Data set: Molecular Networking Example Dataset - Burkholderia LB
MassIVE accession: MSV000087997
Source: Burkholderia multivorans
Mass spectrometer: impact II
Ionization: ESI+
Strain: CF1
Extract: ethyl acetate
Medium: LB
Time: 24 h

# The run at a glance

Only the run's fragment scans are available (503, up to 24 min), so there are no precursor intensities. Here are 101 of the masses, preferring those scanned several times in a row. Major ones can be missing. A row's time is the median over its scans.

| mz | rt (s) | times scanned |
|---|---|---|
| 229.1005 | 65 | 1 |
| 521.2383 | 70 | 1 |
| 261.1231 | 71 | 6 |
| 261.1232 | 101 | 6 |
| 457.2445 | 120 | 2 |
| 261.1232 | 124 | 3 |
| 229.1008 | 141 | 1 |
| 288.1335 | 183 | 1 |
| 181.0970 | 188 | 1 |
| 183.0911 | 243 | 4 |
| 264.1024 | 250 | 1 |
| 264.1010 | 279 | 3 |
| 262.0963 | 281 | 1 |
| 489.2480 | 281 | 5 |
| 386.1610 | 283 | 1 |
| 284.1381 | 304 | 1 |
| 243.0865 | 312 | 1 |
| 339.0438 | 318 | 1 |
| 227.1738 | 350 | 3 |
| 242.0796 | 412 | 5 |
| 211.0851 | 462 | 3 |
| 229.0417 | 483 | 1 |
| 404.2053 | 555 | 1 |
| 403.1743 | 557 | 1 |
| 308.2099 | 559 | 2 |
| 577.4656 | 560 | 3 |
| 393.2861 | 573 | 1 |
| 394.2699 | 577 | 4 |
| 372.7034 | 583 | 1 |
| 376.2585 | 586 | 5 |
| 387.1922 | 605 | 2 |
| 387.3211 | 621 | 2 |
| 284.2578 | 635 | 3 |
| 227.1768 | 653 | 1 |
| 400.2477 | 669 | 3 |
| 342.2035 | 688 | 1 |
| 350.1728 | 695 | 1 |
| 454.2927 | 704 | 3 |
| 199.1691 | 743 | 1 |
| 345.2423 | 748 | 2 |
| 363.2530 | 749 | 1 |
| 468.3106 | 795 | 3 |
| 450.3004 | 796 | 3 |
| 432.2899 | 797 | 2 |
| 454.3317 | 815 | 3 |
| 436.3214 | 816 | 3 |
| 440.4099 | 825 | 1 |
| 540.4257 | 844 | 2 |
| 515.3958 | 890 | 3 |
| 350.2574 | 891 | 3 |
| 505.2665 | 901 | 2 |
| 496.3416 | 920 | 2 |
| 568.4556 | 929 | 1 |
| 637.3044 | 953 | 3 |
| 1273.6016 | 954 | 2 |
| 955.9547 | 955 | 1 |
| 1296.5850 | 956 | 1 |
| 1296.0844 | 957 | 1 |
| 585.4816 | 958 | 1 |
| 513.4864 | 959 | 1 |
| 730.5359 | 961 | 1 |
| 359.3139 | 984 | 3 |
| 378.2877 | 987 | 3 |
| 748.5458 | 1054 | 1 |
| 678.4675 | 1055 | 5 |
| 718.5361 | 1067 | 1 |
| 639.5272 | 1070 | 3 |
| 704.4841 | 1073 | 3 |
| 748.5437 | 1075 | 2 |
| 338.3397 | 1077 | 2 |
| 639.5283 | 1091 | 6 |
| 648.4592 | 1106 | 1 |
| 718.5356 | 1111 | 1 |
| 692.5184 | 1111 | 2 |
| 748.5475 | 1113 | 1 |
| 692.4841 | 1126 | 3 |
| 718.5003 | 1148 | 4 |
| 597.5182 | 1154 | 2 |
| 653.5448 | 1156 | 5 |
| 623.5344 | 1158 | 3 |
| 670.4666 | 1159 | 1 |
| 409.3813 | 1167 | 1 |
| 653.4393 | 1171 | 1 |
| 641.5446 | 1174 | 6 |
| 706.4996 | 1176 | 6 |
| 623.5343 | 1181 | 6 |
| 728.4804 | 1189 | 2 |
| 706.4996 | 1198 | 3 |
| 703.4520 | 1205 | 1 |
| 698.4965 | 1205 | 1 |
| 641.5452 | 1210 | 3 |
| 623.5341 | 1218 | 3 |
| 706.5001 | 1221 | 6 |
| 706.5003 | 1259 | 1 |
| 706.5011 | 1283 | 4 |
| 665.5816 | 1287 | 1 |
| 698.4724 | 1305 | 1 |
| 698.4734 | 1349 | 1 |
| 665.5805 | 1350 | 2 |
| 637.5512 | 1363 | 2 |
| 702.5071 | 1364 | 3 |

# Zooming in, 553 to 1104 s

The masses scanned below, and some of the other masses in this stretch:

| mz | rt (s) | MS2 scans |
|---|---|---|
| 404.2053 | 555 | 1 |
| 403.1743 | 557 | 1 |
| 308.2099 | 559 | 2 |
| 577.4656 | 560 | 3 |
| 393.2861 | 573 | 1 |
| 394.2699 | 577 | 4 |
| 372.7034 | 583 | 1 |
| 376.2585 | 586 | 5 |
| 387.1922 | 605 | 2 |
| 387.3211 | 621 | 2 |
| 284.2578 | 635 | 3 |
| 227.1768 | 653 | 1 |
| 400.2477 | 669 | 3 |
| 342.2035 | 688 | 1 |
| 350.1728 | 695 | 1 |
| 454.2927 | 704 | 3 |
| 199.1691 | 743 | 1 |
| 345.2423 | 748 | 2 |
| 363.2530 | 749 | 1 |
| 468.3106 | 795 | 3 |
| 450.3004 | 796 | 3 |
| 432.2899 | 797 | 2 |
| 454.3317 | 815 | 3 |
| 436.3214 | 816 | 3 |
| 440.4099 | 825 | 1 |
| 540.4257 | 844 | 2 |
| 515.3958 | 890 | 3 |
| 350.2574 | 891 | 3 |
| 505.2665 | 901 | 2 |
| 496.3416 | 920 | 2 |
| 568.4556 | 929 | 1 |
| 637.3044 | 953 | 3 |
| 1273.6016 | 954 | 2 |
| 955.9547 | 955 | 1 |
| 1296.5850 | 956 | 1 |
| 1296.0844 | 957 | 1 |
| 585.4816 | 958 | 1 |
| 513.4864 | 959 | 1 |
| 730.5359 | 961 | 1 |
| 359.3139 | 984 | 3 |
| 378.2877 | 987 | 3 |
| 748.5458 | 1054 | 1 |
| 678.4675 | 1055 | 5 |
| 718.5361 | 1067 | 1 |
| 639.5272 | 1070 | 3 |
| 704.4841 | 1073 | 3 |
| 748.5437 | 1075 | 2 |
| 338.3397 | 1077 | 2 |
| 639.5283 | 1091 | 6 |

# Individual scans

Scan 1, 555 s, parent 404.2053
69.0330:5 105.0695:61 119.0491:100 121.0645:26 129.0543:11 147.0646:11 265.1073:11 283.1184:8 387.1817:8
Ion C22H30NO6+, likely [M+NH4]+ of C22H26O6; structure open.
Candidates for C22H26O6 [M+NH4]+, with the chance of each:
- Cc1ccc(C2OC3COC(c4ccc(C)cc4)OC3C(C(O)CO)O2)cc1: 0.44
- Cc1ccc(C2OCC(C(O)C(O)C3COC(c4ccc(C)cc4)O3)O2)cc1: 0.07
- Cc1ccc(C2OCC(C3OC(c4ccc(C)cc4)OC3C(O)CO)O2)cc1: 0.04
- Cc1cccc(C2OC3COC(c4cccc(C)c4)OC3C(C(O)CO)O2)c1: 0.03
- none of these: 0.42
Peaks:
- 69.0330: C4H5O+
- 105.0695: C8H9+
- 119.0491: C8H7O+
- 121.0645: C8H9O+
- 129.0543: C6H9O3+
- 147.0646: C6H11O4+
- 265.1073: C14H17O5+
- 283.1184: C14H19O6+
- 387.1817: C22H27O6+ (loss of NH3)

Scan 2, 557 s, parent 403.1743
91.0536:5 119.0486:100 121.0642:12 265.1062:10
Ion C22H27O7+, likely [M+H]+ of C22H26O7; structure open. This scan alone may not settle the call.
Candidates for C22H26O7 [M+H]+, with the chance of each:
- Cc1ccc(C2OC3COC(c4ccc(CO)cc4)OC3C(C(O)CO)O2)cc1 (in silico): 0.05
- Cc1ccc(C2OCC3OC(c4ccc(CO)cc4)OC(C(O)CO)C3O2)cc1 (in silico): 0.03
- Cc1ccc(C(=O)OCC(O)C(O)C(O)C2COC(c3ccc(C)cc3)O2)cc1 (in silico): 0.03
- none of these: 0.89
Peaks:
- 91.0536: C7H7+
- 119.0486: C8H7O+
- 121.0642: C8H9O+
- 265.1062: C14H17O5+

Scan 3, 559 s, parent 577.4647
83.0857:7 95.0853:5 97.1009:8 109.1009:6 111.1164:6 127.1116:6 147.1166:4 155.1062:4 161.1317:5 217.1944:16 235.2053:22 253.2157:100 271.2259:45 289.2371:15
Composition C32H65O8+; not identified further.
Peaks:
- 83.0857: C6H11+
- 95.0853: C7H11+
- 97.1009: C7H13+
- 109.1009: C8H13+
- 111.1164: C8H15+
- 127.1116: C8H15O+
- 147.1166: C11H15+
- 161.1317: C12H17+
- 217.1944: C16H25+
- 235.2053: C16H27O+
- 253.2157: C16H29O2+
- 271.2259: C16H31O3+
- 289.2371: C16H33O4+

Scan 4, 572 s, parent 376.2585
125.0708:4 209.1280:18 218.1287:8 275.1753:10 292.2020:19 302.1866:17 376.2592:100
[M+H]+ of C21H33N3O3; best candidate, uncertain: CC(C)(C)C(=O)Nc1cc(NC(=O)C(C)(C)C)cc(NC(=O)C(C)(C)C)c1.
Candidates for C21H33N3O3 [M+H]+, with the chance of each:
- CC(C)(C)C(=O)Nc1cc(NC(=O)C(C)(C)C)cc(NC(=O)C(C)(C)C)c1: 0.68
- none of these: 0.32
Peaks:
- 125.0708: C6H9N2O+
- 209.1280: C11H17N2O2+
- 218.1287: C12H16N3O+
- 275.1753: C16H23N2O2+
- 292.2020: C16H26N3O2+ (loss of C5H8O)
- 302.1866: C17H24N3O2+ (loss of C4H10O)
- 376.2592: precursor

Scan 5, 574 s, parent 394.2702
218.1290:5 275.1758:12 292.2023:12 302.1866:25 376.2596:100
Ion C21H36N3O4+, likely [M+H]+ of C21H35N3O4; structure open.
Candidates for C21H35N3O4 [M+H]+, with the chance of each:
- CC(C)(C)C(=O)NCC1OC(Cc2cc(CN3CCCCC3)on2)CCC1O (in silico): 0.10
- none of these: 0.90
Peaks:
- 218.1290: C12H16N3O+
- 275.1758: C16H23N2O2+
- 292.2023: C16H26N3O2+
- 376.2596: C21H34N3O3+ (loss of H2O)

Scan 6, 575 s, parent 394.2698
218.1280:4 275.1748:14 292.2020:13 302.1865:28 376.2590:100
Ion C21H36N3O4+, likely [M+H]+ of C21H35N3O4; structure open.
Candidates for C21H35N3O4 [M+H]+, with the chance of each:
- CC(C)(C)C(=O)NCC1OC(Cc2cc(CN3CCCCC3)on2)CCC1O (in silico): 0.10
- none of these: 0.90
Peaks:
- 218.1280: C12H16N3O+
- 275.1748: C16H23N2O2+
- 292.2020: C16H26N3O2+
- 376.2590: C21H34N3O3+ (loss of H2O)

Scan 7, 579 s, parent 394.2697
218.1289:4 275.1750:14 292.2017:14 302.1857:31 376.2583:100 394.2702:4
Ion C21H36N3O4+, likely [M+H]+ of C21H35N3O4; structure open.
Candidates for C21H35N3O4 [M+H]+, with the chance of each:
- CC(C)(C)C(=O)NCC1OC(Cc2cc(CN3CCCCC3)on2)CCC1O (in silico): 0.10
- none of these: 0.90
Peaks:
- 275.1750: C16H23N2O2+
- 292.2017: C16H26N3O2+
- 376.2583: C21H34N3O3+ (loss of H2O)
- 394.2702: precursor

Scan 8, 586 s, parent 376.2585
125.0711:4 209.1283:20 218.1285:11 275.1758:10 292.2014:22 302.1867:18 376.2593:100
[M+H]+ of C21H33N3O3; best candidate, uncertain: CC(C)(C)C(=O)Nc1cc(NC(=O)C(C)(C)C)cc(NC(=O)C(C)(C)C)c1.
Candidates for C21H33N3O3 [M+H]+, with the chance of each:
- CC(C)(C)C(=O)Nc1cc(NC(=O)C(C)(C)C)cc(NC(=O)C(C)(C)C)c1: 0.68
- none of these: 0.32
Peaks:
- 125.0711: C6H9N2O+
- 209.1283: C11H17N2O2+
- 218.1285: C12H16N3O+
- 275.1758: C16H23N2O2+
- 292.2014: C16H26N3O2+ (loss of C5H8O)
- 302.1867: C17H24N3O2+ (loss of C4H10O)
- 376.2593: precursor

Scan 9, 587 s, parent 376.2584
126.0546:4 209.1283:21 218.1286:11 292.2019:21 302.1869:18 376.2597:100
[M+H]+ of C21H33N3O3; best candidate, uncertain: CC(C)(C)C(=O)Nc1cc(NC(=O)C(C)(C)C)cc(NC(=O)C(C)(C)C)c1.
Candidates for C21H33N3O3 [M+H]+, with the chance of each:
- CC(C)(C)C(=O)Nc1cc(NC(=O)C(C)(C)C)cc(NC(=O)C(C)(C)C)c1: 0.68
- N-[3,5-bis(2-methylbutanoylamino)phenyl]-2-methylbutanamide, CCC(C)C(=O)Nc1cc(NC(=O)C(C)CC)cc(NC(=O)C(C)CC)c1: 0.06
- N-[3,5-bis(3-methylbutanoylamino)phenyl]-3-methylbutanamide, CC(C)CC(=O)Nc1cc(NC(=O)CC(C)C)cc(NC(=O)CC(C)C)c1: 0.03
- none of these: 0.23
Peaks:
- 126.0546: C6H8NO2+
- 209.1283: C11H17N2O2+
- 218.1286: C12H16N3O+
- 292.2019: C16H26N3O2+ (loss of C5H8O)
- 302.1869: C17H24N3O2+ (loss of C4H10O)
- 376.2597: precursor

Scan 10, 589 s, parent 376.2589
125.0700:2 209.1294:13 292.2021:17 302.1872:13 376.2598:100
[M+H]+ of C21H33N3O3, probably CC(C)(C)C(=O)Nc1cc(NC(=O)C(C)(C)C)cc(NC(=O)C(C)(C)C)c1. Class: Benzene and substituted derivatives.
Candidates for C21H33N3O3 [M+H]+, with the chance of each:
- CC(C)(C)C(=O)Nc1cc(NC(=O)C(C)(C)C)cc(NC(=O)C(C)(C)C)c1: 0.72
- none of these: 0.28
Peaks:
- 125.0700: C6H9N2O+
- 209.1294: C11H17N2O2+
- 292.2021: C16H26N3O2+ (loss of C5H8O)
- 302.1872: C17H24N3O2+ (loss of C4H10O)
- 376.2598: precursor

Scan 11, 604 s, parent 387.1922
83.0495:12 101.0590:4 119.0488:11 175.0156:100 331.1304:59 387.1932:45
Ion formula probably C21H27N2O5+. This scan alone may not settle the call.

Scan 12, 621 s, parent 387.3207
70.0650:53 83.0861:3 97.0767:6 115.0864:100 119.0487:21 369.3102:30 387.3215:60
[M+H]+ of C21H42N2O4; a weak lead is 3-hydroxyhexadecanoyl ornithine, CCCCCCCCCCCCCC(O)CC(=O)NC(CCCN)C(=O)O or something close to it.
Peaks:
- 70.0650: C4H8N+
- 97.0767: C5H9N2+
- 115.0864: C5H11N2O+
- 119.0487: C8H7O+
- 369.3102: C21H41N2O3+ (loss of H2O)
- 387.3215: precursor

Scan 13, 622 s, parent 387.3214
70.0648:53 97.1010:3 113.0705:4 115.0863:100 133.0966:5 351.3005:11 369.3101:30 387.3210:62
Level 3: C21H42N2O4 | [M+H]+ | 3-hydroxyhexadecanoyl ornithine or isomer | CCCCCCCCCCCCCC(O)CC(=O)NC(CCCN)C(=O)O The spectrum does not place double bonds or branches.
Peaks:
- 70.0648: C4H8N+
- 97.1010: C7H13+
- 113.0705: C5H9N2O+
- 115.0863: C5H11N2O+
- 133.0966: C5H13N2O2+
- 351.3005: C21H39N2O2+ (loss of 2 H2O)
- 369.3101: C21H41N2O3+ (loss of H2O)
- 387.3210: precursor

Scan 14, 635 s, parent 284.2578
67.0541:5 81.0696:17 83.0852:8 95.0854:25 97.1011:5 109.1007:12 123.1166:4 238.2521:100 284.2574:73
Ion C17H34NO2+, likely [M+H]+ of C17H33NO2; structure open.
Candidates for C17H33NO2 [M+H]+, with the chance of each:
- CCCCCCCCCCCC1CCCC(C(=O)O)N1 (in silico): 0.09
- CCCCCCC=CCCCCCCCC(N)C(=O)O (in silico): 0.08
- 5-dodecylpyrrolidine-2-carboxylic acid, CCCCCCCCCCCCC1CCC(C(=O)O)N1: 0.08
- none of these: 0.75
Peaks:
- 67.0541: C5H7+
- 81.0696: C6H9+
- 83.0852: C6H11+
- 95.0854: C7H11+
- 97.1011: C7H13+
- 109.1007: C8H13+
- 123.1166: C9H15+
- 238.2521: C16H32N+ (loss of CH2O2)
- 284.2574: precursor

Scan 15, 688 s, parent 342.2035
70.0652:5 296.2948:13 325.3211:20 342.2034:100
Ion formula probably C19H29NNaO3+.

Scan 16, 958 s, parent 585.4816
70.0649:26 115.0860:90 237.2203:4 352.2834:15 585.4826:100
Ion formula probably C33H65N2O6+.
Peaks:
- 70.0649: C4H8N+
- 115.0860: C5H11N2O+
- 237.2203: C16H29O+
- 352.2834: C21H38NO3+
- 585.4826: precursor

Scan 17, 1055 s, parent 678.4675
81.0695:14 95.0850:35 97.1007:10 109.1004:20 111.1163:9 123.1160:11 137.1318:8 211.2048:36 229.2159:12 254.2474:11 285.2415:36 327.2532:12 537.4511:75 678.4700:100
[M+H]+ of C35H68NO9P; a weak lead is CCCCCCCCCCCCCC(=O)NCCOP(=O)(O)OCC(COC(=O)CCCCCCC)OC(=O)CCCCCCC or something close to it.
Peaks:
- 81.0695: C6H9+
- 95.0850: C7H11+
- 97.1007: C7H13+
- 109.1004: C8H13+
- 111.1163: C8H15+
- 123.1160: C9H15+
- 137.1318: C10H17+
- 211.2048: C14H27O+
- 229.2159: C14H29O2+
- 254.2474: C16H32NO+
- 285.2415: C17H33O3+
- 327.2532: C19H35O4+
- 537.4511: C33H61O5+
- 678.4700: precursor

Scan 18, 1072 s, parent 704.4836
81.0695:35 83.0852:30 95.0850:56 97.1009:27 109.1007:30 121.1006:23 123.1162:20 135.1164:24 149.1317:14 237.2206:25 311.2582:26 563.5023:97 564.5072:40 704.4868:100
Ion formula probably C37H71NO9P+.
Peaks:
- 81.0695: C6H9+
- 83.0852: C6H11+
- 95.0850: C7H11+
- 97.1009: C7H13+
- 109.1007: C8H13+
- 121.1006: C9H13+
- 123.1162: C9H15+
- 135.1164: C10H15+
- 149.1317: C11H17+
- 237.2206: C16H29O+
- 311.2582: C19H35O3+
- 563.5023: C36H67O4+
- 704.4868: precursor

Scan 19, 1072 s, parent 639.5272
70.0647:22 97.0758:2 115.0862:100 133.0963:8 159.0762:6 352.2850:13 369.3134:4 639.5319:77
Ion C37H71N2O6+, likely [M+H]+ of C37H70N2O6; structure open.
Peaks:
- 70.0647: C4H8N+
- 115.0862: C5H11N2O+
- 133.0963: C5H13N2O2+
- 159.0762: C6H11N2O3+
- 352.2850: C21H38NO3+
- 369.3134: C21H41N2O3+
- 639.5319: precursor

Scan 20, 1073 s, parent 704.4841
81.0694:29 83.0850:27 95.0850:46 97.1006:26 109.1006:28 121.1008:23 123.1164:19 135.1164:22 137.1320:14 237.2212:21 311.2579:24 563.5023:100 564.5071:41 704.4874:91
Ion formula probably C37H71NO9P+.
Peaks:
- 81.0694: C6H9+
- 83.0850: C6H11+
- 95.0850: C7H11+
- 97.1006: C7H13+
- 109.1006: C8H13+
- 121.1008: C9H13+
- 123.1164: C9H15+
- 135.1164: C10H15+
- 137.1320: C10H17+
- 237.2212: C16H29O+
- 311.2579: C19H35O3+
- 563.5023: C36H67O4+
- 704.4874: precursor

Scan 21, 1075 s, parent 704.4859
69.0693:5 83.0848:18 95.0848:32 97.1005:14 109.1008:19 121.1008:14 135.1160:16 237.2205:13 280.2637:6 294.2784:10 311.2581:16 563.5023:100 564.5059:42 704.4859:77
Ion formula probably C37H71NO9P+.
Peaks:
- 69.0693: C5H9+
- 83.0848: C6H11+
- 95.0848: C7H11+
- 97.1005: C7H13+
- 109.1008: C8H13+
- 121.1008: C9H13+
- 135.1160: C10H15+
- 237.2205: C16H29O+
- 280.2637: C18H34NO+
- 294.2784: C19H36NO+
- 311.2581: C19H35O3+
- 563.5023: C36H67O4+
- 704.4859: precursor

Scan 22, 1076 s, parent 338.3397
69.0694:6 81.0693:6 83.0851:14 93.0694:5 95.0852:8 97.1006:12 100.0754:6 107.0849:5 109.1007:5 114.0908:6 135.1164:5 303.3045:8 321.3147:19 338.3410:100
Ion C22H44NO+, likely [M+H]+ of C22H43NO; structure open.
Peaks:
- 69.0694: C5H9+
- 81.0693: C6H9+
- 83.0851: C6H11+
- 93.0694: C7H9+
- 95.0852: C7H11+
- 97.1006: C7H13+
- 100.0754: C5H10NO+
- 107.0849: C8H11+
- 109.1007: C8H13+
- 114.0908: C6H12NO+
- 135.1164: C10H15+
- 303.3045: C22H39+ (loss of H2O + NH3)
- 321.3147: C22H41O+ (loss of NH3)
- 338.3410: precursor

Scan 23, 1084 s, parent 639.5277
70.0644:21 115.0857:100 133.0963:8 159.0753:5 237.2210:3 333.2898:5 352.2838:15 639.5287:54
Ion C37H71N2O6+, likely [M+H]+ of C37H70N2O6; structure open. Class: Carboxylic acids and derivatives.
Peaks:
- 70.0644: C4H8N+
- 115.0857: C5H11N2O+
- 133.0963: C5H13N2O2+
- 159.0753: C6H11N2O3+
- 333.2898: C21H37N2O+
- 352.2838: C21H38NO3+
- 639.5287: precursor

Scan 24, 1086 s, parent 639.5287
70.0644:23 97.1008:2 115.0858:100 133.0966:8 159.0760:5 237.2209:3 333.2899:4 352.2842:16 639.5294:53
Ion C37H71N2O6+, likely [M+H]+ of C37H70N2O6; structure open. Class: Carboxylic acids and derivatives.
Peaks:
- 70.0644: C4H8N+
- 115.0858: C5H11N2O+
- 133.0966: C5H13N2O2+
- 159.0760: C6H11N2O3+
- 333.2899: C21H37N2O+
- 352.2842: C21H38NO3+
- 639.5294: precursor

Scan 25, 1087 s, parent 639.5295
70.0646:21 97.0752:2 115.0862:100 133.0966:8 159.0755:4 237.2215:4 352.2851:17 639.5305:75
Ion C37H71N2O6+, likely [M+H]+ of C37H70N2O6; structure open.
Peaks:
- 70.0646: C4H8N+
- 115.0862: C5H11N2O+
- 133.0966: C5H13N2O2+
- 159.0755: C6H11N2O3+
- 352.2851: C21H38NO3+
- 639.5305: precursor

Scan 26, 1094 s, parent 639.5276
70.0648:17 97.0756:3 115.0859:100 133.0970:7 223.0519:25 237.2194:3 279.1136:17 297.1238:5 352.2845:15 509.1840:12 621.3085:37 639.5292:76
Ion C37H71N2O6+, likely [M+H]+ of C37H70N2O6; structure open. This scan alone may not settle the call.
Peaks:
- 70.0648: C4H8N+
- 115.0859: C5H11N2O+
- 133.0970: C5H13N2O2+
- 352.2845: C21H38NO3+
- 639.5292: precursor

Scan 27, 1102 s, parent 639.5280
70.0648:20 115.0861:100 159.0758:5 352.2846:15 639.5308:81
Ion C37H71N2O6+, likely [M+H]+ of C37H70N2O6; structure open. This scan alone may not settle the call.
Peaks:
- 70.0648: C4H8N+
- 115.0861: C5H11N2O+
- 159.0758: C6H11N2O3+
- 352.2846: C21H38NO3+
- 639.5308: precursor

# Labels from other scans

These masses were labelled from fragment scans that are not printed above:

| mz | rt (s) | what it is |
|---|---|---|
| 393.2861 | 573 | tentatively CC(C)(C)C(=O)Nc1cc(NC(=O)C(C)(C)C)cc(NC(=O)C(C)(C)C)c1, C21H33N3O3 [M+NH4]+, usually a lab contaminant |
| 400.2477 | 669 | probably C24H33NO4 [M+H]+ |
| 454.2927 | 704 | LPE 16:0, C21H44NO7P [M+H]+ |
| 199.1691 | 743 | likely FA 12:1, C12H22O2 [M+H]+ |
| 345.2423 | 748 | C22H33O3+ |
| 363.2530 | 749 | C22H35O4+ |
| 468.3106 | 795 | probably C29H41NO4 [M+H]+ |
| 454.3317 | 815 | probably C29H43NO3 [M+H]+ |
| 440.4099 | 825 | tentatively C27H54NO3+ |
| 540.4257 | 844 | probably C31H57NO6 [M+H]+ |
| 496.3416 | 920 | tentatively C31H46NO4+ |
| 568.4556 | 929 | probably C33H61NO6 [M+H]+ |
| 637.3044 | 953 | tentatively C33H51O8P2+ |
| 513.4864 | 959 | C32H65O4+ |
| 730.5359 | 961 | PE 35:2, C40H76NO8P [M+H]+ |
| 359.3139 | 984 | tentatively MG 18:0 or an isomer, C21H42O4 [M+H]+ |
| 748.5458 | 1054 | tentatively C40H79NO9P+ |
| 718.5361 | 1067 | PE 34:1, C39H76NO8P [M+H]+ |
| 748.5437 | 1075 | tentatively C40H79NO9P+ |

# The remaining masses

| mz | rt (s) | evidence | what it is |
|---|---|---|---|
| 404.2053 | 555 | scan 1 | probably C22H26O6 [M+NH4]+ |
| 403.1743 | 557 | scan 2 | probably C22H26O7 [M+H]+ |
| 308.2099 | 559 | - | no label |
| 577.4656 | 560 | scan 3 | C32H65O8+ |
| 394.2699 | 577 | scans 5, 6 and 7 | probably C21H35N3O4 [M+H]+ |
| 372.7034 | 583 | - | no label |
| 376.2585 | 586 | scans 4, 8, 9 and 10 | likely CC(C)(C)C(=O)Nc1cc(NC(=O)C(C)(C)C)cc(NC(=O)C(C)(C)C)c1, C21H33N3O3 [M+H]+, usually a lab contaminant |
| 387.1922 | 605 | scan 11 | tentatively C21H27N2O5+ |
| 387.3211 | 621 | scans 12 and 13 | tentatively 3-hydroxyhexadecanoyl ornithine or an isomer, C21H42N2O4 [M+H]+ |
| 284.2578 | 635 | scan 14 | probably C17H33NO2 [M+H]+ |
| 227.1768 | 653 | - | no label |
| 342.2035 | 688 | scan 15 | tentatively C19H29NNaO3+ |
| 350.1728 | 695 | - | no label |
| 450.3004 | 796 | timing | probably [M+H-H2O]+ of the molecule that gives 468.3106 (C29H41NO4) |
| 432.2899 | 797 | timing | probably [M+H-2H2O]+ of the molecule that gives 468.3106 (C29H41NO4) |
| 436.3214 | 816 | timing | probably [M+H-H2O]+ of the molecule that gives 454.3317 (C29H43NO3) |
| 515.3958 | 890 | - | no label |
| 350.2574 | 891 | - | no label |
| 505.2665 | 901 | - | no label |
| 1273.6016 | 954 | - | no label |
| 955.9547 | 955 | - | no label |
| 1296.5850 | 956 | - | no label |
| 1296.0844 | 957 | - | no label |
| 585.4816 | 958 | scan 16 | tentatively C33H65N2O6+ |
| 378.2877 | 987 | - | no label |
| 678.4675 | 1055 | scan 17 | tentatively CCCCCCCCCCCCCC(=O)NCCOP(=O)(O)OCC(COC(=O)CCCCCCC)OC(=O)CCCCCCC or an isomer, C35H68NO9P [M+H]+ |
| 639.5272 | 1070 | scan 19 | probably C37H70N2O6 [M+H]+ |
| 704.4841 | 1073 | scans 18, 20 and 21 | tentatively C37H71NO9P+ |
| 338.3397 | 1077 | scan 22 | probably C22H43NO [M+H]+ |
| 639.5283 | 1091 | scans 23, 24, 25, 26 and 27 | probably C37H70N2O6 [M+H]+ |

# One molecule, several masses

- At 795 s, 3 masses probably come from one molecule, C29H41NO4: 468.3106 [M+H]+, 450.3004 [M+H-H2O]+ and 432.2899 [M+H-2H2O]+.
- At 815 s, 2 masses probably come from one molecule, C29H43NO3: 454.3317 [M+H]+ and 436.3214 [M+H-H2O]+.